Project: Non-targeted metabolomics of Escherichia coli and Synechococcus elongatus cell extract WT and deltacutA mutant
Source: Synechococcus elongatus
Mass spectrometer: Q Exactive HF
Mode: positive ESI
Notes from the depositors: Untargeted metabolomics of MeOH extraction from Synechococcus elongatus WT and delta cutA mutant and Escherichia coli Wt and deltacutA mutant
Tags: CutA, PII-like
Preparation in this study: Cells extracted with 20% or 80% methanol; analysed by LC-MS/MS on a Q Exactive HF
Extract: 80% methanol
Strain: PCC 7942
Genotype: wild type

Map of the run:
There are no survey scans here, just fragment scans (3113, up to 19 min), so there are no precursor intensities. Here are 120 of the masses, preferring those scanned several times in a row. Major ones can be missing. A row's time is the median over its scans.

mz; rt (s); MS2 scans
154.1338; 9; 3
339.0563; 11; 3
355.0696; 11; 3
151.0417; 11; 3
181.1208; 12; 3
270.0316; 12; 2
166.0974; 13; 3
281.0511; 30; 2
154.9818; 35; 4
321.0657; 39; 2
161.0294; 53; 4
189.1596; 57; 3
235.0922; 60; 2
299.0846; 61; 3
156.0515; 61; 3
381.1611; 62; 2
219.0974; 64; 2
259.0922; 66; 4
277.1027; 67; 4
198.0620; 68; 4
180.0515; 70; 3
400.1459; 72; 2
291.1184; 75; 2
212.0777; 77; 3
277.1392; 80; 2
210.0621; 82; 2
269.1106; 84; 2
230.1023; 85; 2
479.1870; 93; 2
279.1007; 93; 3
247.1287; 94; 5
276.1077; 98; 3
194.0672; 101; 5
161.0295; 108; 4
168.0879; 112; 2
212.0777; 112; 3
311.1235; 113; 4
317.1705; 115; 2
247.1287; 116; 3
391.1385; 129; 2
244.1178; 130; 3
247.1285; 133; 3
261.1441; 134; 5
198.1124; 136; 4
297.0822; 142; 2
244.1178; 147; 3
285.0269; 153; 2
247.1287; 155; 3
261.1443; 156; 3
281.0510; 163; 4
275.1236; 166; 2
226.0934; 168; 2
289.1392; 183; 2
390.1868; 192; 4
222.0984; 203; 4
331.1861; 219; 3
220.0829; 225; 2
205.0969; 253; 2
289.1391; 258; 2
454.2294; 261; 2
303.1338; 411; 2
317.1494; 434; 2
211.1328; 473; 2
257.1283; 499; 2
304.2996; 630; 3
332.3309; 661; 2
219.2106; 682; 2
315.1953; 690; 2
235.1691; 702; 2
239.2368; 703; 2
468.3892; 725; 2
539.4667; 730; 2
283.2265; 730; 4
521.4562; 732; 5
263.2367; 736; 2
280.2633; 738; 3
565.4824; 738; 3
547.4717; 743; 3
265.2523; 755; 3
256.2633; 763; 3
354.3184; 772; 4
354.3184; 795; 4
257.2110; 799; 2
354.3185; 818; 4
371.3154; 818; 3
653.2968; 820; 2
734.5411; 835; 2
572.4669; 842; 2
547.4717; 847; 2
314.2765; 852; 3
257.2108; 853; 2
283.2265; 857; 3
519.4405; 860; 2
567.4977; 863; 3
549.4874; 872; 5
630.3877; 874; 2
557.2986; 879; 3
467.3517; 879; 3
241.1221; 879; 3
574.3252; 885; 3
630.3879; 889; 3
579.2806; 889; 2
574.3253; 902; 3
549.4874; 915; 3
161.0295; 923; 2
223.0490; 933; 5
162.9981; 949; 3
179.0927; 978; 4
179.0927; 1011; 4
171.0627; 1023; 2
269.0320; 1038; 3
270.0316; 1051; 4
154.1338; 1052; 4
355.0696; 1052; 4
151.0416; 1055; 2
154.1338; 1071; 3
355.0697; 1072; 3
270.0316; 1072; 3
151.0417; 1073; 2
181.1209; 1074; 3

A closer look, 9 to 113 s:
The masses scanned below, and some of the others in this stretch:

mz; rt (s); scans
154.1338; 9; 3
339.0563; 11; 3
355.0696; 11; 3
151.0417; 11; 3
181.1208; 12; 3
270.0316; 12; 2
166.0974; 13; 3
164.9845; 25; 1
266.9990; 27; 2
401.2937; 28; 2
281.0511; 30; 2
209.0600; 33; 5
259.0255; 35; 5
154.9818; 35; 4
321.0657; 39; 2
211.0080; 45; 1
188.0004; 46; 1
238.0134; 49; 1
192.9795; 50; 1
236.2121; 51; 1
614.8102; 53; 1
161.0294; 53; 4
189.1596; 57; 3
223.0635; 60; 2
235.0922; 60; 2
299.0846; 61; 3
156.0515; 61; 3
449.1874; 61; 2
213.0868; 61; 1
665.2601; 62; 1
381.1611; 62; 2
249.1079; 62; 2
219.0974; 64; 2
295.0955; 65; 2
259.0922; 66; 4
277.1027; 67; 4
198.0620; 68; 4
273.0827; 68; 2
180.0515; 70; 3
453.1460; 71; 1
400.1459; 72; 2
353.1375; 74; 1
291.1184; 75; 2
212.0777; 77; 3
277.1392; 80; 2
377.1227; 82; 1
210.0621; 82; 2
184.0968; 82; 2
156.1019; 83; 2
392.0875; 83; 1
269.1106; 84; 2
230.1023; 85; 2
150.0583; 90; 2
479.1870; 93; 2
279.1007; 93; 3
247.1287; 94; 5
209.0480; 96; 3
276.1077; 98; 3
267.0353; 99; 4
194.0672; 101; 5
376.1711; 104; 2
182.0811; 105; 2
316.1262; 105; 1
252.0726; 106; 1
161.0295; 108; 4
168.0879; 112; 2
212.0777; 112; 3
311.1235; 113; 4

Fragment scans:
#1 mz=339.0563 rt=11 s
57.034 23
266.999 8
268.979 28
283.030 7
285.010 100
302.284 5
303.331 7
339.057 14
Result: Reads as siloxane background ion. Estimated probability 0.95.

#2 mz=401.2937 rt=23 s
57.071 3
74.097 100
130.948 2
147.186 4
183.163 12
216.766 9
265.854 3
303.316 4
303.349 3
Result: By mass alone: 74.097 C4H12N+. Formula candidates: C28H37N2+, score 0.11.

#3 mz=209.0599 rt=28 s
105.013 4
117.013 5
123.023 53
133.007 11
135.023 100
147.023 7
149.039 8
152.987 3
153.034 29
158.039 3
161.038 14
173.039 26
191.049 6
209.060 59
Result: Losses from the precursor: 2 H2O to 173.039. Formula candidates: C14H9O2+, score 0.89.

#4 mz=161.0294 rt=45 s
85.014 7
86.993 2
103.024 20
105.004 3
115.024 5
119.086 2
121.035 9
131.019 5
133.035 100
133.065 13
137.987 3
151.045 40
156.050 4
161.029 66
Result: Reads as magnesium adduct ion (MgC4H9O5+). Estimated probability 0.94.

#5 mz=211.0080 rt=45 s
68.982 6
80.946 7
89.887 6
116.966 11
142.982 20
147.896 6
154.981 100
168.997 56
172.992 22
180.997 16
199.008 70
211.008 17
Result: Losses from the precursor: CH2O to 180.997, C2H2O to 168.997.

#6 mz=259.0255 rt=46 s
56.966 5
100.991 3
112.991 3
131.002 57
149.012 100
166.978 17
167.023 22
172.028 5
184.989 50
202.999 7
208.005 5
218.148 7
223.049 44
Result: Reads as metal adduct ion. Estimated probability 0.63.

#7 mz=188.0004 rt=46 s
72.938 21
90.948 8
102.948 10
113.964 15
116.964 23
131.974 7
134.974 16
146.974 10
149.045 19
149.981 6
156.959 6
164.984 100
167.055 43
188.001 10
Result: Reads as inorganic or metal-containing ion. Estimated probability 0.80.

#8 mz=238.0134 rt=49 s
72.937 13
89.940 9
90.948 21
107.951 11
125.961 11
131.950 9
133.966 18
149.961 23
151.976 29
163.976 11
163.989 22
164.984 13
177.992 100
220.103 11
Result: Reads as inorganic or metal-containing ion. Estimated probability 0.80.

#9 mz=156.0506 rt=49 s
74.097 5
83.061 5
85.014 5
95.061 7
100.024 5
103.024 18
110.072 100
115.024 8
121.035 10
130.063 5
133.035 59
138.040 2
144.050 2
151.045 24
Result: Reads as magnesium adduct ion (MgC5H10NO3+). Estimated probability 0.52.

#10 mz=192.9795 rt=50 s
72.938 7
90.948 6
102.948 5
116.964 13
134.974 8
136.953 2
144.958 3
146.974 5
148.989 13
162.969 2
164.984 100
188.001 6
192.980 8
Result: Reads as inorganic or metal-containing ion. Estimated probability 0.80.

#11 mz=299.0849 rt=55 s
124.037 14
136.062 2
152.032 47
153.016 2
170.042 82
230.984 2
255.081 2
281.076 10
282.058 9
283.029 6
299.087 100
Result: [M+Na]+ of C10H16N2O7; best candidate, uncertain: .gamma.-Glutamyl-L-glutamic Acid, NC(CCC(=O)NC(CCC(=O)O)C(=O)O)C(=O)O. Estimated probability 0.68.
Ranked candidates for C10H16N2O7 [M+Na]+:
- .gamma.-Glutamyl-L-glutamic Acid, NC(CCC(=O)NC(CCC(=O)O)C(=O)O)C(=O)O: 68%
- Glu-glu, NC(CCC(=O)O)C(=O)NC(CCC(=O)O)C(=O)O: 23%
- not listed: 9%
Peaks:
- 124.037: C4H7NNaO2+
- 152.032: C5H7NNaO3+
- 170.042: C5H9NNaO4+
- 299.087: precursor

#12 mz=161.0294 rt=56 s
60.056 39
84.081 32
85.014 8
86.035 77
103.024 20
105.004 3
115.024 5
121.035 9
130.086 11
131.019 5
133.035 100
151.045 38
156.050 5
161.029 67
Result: Reads as magnesium adduct ion (MgC4H9O5+). This scan alone may not settle the call. Estimated probability 0.92.

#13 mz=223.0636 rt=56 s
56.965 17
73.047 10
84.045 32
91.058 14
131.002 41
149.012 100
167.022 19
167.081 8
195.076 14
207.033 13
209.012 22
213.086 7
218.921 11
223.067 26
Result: By mass alone: 84.045 C4H6NO+. Commonly read as 84.045 (glutamate or glutamine fragment), though other structures fit.

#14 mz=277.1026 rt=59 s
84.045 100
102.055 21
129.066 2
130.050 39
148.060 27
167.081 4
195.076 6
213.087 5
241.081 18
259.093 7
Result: [M+H]+ of C10H16N2O7, probably .gamma.-Glutamyl-L-glutamic Acid, NC(CCC(=O)NC(CCC(=O)O)C(=O)O)C(=O)O. Estimated probability 0.80. Class: Carboxylic acids and derivatives.
Ranked candidates for C10H16N2O7 [M+H]+:
- .gamma.-Glutamyl-L-glutamic Acid, NC(CCC(=O)NC(CCC(=O)O)C(=O)O)C(=O)O: 80%
- Glu-glu, NC(CCC(=O)O)C(=O)NC(CCC(=O)O)C(=O)O: 5%
- not listed: 15%
Peaks:
- 84.045: C4H6NO+
- 102.055: C4H8NO2+ from *CCC(N)C(=O)O
- 130.050: C5H8NO3+ from *C(=O)CCC(N)C(=O)O
- 148.060: C5H10NO4+ from *NC(CCC(=O)O)C(=O)O
- 195.076: C9H11N2O3+
- 213.087: C9H13N2O4+ loss of CH2O2 + H2O
- 259.093: C10H15N2O6+ loss of H2O

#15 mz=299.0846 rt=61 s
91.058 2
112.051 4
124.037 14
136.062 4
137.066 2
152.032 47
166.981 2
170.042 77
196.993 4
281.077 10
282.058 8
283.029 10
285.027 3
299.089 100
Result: Losses from the precursor: C5H7NO3 to 170.042. By mass alone: 136.062 C5H6N5+, 112.051 C4H6N3O+.

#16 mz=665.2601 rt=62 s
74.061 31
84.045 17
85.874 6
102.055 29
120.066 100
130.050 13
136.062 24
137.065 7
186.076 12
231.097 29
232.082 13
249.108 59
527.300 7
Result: By mass alone: 130.050 C5H8NO3+, 120.066 C4H10NO3+, 102.055 C4H8NO2+, 84.045 C4H6NO+. Commonly read as 84.045 (glutamate or glutamine fragment), though other structures fit.

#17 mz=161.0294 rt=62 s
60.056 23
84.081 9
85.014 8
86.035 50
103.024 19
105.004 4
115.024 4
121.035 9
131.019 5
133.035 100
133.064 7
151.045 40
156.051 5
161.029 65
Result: Reads as magnesium adduct ion (MgC4H9O5+). This scan alone may not settle the call. Estimated probability 0.92.

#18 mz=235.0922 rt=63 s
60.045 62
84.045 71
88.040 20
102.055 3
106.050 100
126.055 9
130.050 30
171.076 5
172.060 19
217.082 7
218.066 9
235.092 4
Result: Tentatively H-glu-ser-oh, NC(CCC(=O)O)C(=O)NC(CO)C(=O)O or a related isomer (C8H14N2O6, [M+H]+). Estimated probability 0.68.
Peaks:
- 60.045: C2H6NO+
- 84.045: C4H6NO+
- 88.040: C3H6NO2+
- 106.050: C3H8NO3+
- 126.055: C6H8NO2+
- 130.050: C5H8NO3+
- 171.076: C7H11N2O3+ loss of CH2O2 + H2O
- 172.060: C7H10NO4+ loss of CH5NO2
- 217.082: C8H13N2O5+ loss of H2O
- 218.066: C8H12NO6+ loss of NH3
- 235.092: precursor

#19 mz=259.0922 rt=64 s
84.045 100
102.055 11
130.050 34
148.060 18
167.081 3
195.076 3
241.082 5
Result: Comes out with scan 14, and the two masses fit one molecule, C10H16N2O7, as [M+H]+ there and [M+H-H2O]+ here. Without that clue: Tentatively Glu-glu, NC(CCC(=O)O)C(=O)NC(CCC(=O)O)C(=O)O or a related isomer (C10H16N2O7, [M+H-H2O]+). Estimated probability 0.54. Class: Carboxylic acids and derivatives.
Peaks:
- 84.045: C4H6NO+
- 102.055: C4H8NO2+
- 130.050: C5H8NO3+
- 148.060: C5H10NO4+
- 241.082: C10H13N2O5+ loss of H2O

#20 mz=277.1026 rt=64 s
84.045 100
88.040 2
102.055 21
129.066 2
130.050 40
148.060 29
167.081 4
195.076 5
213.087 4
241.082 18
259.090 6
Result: [M+H]+ of C10H16N2O7, probably .gamma.-Glutamyl-L-glutamic Acid, NC(CCC(=O)NC(CCC(=O)O)C(=O)O)C(=O)O. Estimated probability 0.81. Class: Carboxylic acids and derivatives.
Ranked candidates for C10H16N2O7 [M+H]+:
- .gamma.-Glutamyl-L-glutamic Acid, NC(CCC(=O)NC(CCC(=O)O)C(=O)O)C(=O)O: 81%
- Glu-glu, NC(CCC(=O)O)C(=O)NC(CCC(=O)O)C(=O)O: 5%
- not listed: 14%
Peaks:
- 84.045: C4H6NO+
- 102.055: C4H8NO2+ from *CCC(N)C(=O)O
- 130.050: C5H8NO3+ from *C(=O)CCC(N)C(=O)O
- 148.060: C5H10NO4+ from *NC(CCC(=O)O)C(=O)O
- 195.076: C9H11N2O3+
- 213.087: C9H13N2O4+ loss of CH2O2 + H2O
- 241.082: C10H13N2O5+ loss of 2 H2O

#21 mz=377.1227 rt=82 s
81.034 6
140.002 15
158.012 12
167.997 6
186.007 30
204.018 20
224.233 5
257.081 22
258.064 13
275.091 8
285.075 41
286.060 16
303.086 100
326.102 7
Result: Losses from the precursor: C3H9NO2 to 286.060. By mass alone: 81.034 C5H5O+.

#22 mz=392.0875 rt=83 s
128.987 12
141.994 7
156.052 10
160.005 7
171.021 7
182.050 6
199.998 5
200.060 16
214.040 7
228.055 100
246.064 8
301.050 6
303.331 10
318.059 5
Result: Reads as iron adduct ion (FeC13H24N2O8+). Estimated probability 0.71.

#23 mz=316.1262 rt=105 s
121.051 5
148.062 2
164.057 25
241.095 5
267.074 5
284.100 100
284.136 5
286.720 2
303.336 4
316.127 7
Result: Losses from the precursor: CH4O to 284.100. By mass alone: 164.057 C6H6N5O+.

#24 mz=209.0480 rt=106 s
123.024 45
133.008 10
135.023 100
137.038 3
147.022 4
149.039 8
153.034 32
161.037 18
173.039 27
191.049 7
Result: Reads as calcium adduct ion (CaC9H13O3+). Estimated probability 0.57.

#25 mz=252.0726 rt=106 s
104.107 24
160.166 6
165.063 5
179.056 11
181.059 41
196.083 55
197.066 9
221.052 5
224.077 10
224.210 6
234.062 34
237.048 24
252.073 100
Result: Losses from the precursor: H2O to 234.062. Formula candidates: C9H18NO3S2+, score 0.42.

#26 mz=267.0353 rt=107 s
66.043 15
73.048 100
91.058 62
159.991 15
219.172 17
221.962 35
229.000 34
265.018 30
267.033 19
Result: Reads as siloxane background ion. This scan alone may not settle the call. Estimated probability 0.93.

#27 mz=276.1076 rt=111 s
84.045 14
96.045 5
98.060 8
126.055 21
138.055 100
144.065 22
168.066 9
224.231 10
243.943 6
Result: [M+H-H2O]+ of C11H19NO8, probably N-Acetylmuramic Acid, CC(=O)NC1C(O)OC(CO)C(O)C1OC(C)C(=O)O. Estimated probability 0.76.
Ranked candidates:
- N-Acetylmuramic Acid, CC(=O)NC1C(O)OC(CO)C(O)C1OC(C)C(=O)O as [M+H-H2O]+: 76%
- CC(O)=NC1C2OCC(O2)C(O)C1OC(C)C(=O)O as [M+H]+: 13%
- not listed: 11%
Peaks:
- 84.045: C4H6NO+
- 96.045: C5H6NO+
- 98.060: C5H8NO+
- 126.055: C6H8NO2+
- 138.055: C7H8NO2+
- 144.065: C6H10NO3+
- 168.066: C8H10NO3+

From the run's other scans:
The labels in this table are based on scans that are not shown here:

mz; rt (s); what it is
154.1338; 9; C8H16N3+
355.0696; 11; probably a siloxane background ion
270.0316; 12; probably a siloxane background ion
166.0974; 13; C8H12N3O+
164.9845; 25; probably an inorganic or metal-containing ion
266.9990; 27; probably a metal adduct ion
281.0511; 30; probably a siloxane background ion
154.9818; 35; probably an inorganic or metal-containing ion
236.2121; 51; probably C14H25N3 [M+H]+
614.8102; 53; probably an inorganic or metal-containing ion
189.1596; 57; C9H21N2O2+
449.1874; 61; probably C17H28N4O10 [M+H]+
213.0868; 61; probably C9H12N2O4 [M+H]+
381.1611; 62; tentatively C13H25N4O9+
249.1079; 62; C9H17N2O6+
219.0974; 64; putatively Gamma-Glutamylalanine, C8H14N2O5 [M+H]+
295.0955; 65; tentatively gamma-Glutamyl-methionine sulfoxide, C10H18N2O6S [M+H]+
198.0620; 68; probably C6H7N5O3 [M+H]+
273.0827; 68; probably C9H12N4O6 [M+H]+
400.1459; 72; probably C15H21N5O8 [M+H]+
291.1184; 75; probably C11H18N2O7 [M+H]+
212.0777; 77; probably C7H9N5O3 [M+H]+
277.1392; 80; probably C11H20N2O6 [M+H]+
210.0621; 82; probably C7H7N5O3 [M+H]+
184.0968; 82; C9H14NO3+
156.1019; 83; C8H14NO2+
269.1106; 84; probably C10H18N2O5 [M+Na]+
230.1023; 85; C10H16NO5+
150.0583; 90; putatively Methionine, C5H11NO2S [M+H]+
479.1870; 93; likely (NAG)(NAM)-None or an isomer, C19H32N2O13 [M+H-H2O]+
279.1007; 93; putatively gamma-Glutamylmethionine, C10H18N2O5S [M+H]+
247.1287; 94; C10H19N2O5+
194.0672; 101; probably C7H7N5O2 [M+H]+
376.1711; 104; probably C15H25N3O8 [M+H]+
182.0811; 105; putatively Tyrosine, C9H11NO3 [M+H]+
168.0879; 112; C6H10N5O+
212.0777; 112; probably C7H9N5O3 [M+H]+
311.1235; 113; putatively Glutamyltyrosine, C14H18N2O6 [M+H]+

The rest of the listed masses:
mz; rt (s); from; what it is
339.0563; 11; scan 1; probably a siloxane background ion
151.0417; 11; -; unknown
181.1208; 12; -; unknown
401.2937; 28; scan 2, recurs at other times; unknown (perhaps background, or a peak's tail)
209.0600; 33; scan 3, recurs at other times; unknown (perhaps background, or a peak's tail)
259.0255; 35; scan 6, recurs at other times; probably a metal adduct ion (perhaps background, or a peak's tail)
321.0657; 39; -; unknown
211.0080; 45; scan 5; unknown
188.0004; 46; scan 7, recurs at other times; probably an inorganic or metal-containing ion (perhaps background, or a peak's tail)
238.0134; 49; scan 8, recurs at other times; probably an inorganic or metal-containing ion (perhaps background, or a peak's tail)
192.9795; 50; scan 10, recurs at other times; probably an inorganic or metal-containing ion (perhaps background, or a peak's tail)
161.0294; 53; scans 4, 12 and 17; probably a magnesium adduct ion
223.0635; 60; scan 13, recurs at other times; unknown (perhaps background, or a peak's tail)
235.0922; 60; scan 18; tentatively H-glu-ser-oh or an isomer, C8H14N2O6 [M+H]+
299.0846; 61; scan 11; tentatively .gamma.-Glutamyl-L-glutamic Acid, C10H16N2O7 [M+Na]+
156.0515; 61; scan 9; probably a magnesium adduct ion
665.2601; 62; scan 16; unknown
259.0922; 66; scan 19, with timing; tentatively Glu-glu or an isomer, C10H16N2O7 [M+H-H2O]+, though it may just be [M+H-H2O]+ of the molecule that gives 277.1027 (likely .gamma.-Glutamyl-L-glutamic Acid)
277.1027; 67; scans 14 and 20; likely .gamma.-Glutamyl-L-glutamic Acid, C10H16N2O7 [M+H]+
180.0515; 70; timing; probably [M+H-H2O]+ of the molecule that gives 198.0620 (C6H7N5O3)
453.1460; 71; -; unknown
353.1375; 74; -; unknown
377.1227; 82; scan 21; unknown
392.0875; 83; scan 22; probably an iron adduct ion
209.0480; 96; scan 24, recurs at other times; probably a calcium adduct ion (perhaps background, or a peak's tail)
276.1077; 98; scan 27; likely N-Acetylmuramic Acid, C11H19NO8 [M+H-H2O]+
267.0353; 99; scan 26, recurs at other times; probably a siloxane background ion (perhaps background, or a peak's tail)
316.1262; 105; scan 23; unknown
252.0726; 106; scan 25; unknown
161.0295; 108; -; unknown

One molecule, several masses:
- At 68 s, 2 masses probably come from one molecule, C6H7N5O3: 198.0620 [M+H]+ and 180.0515 [M+H-H2O]+.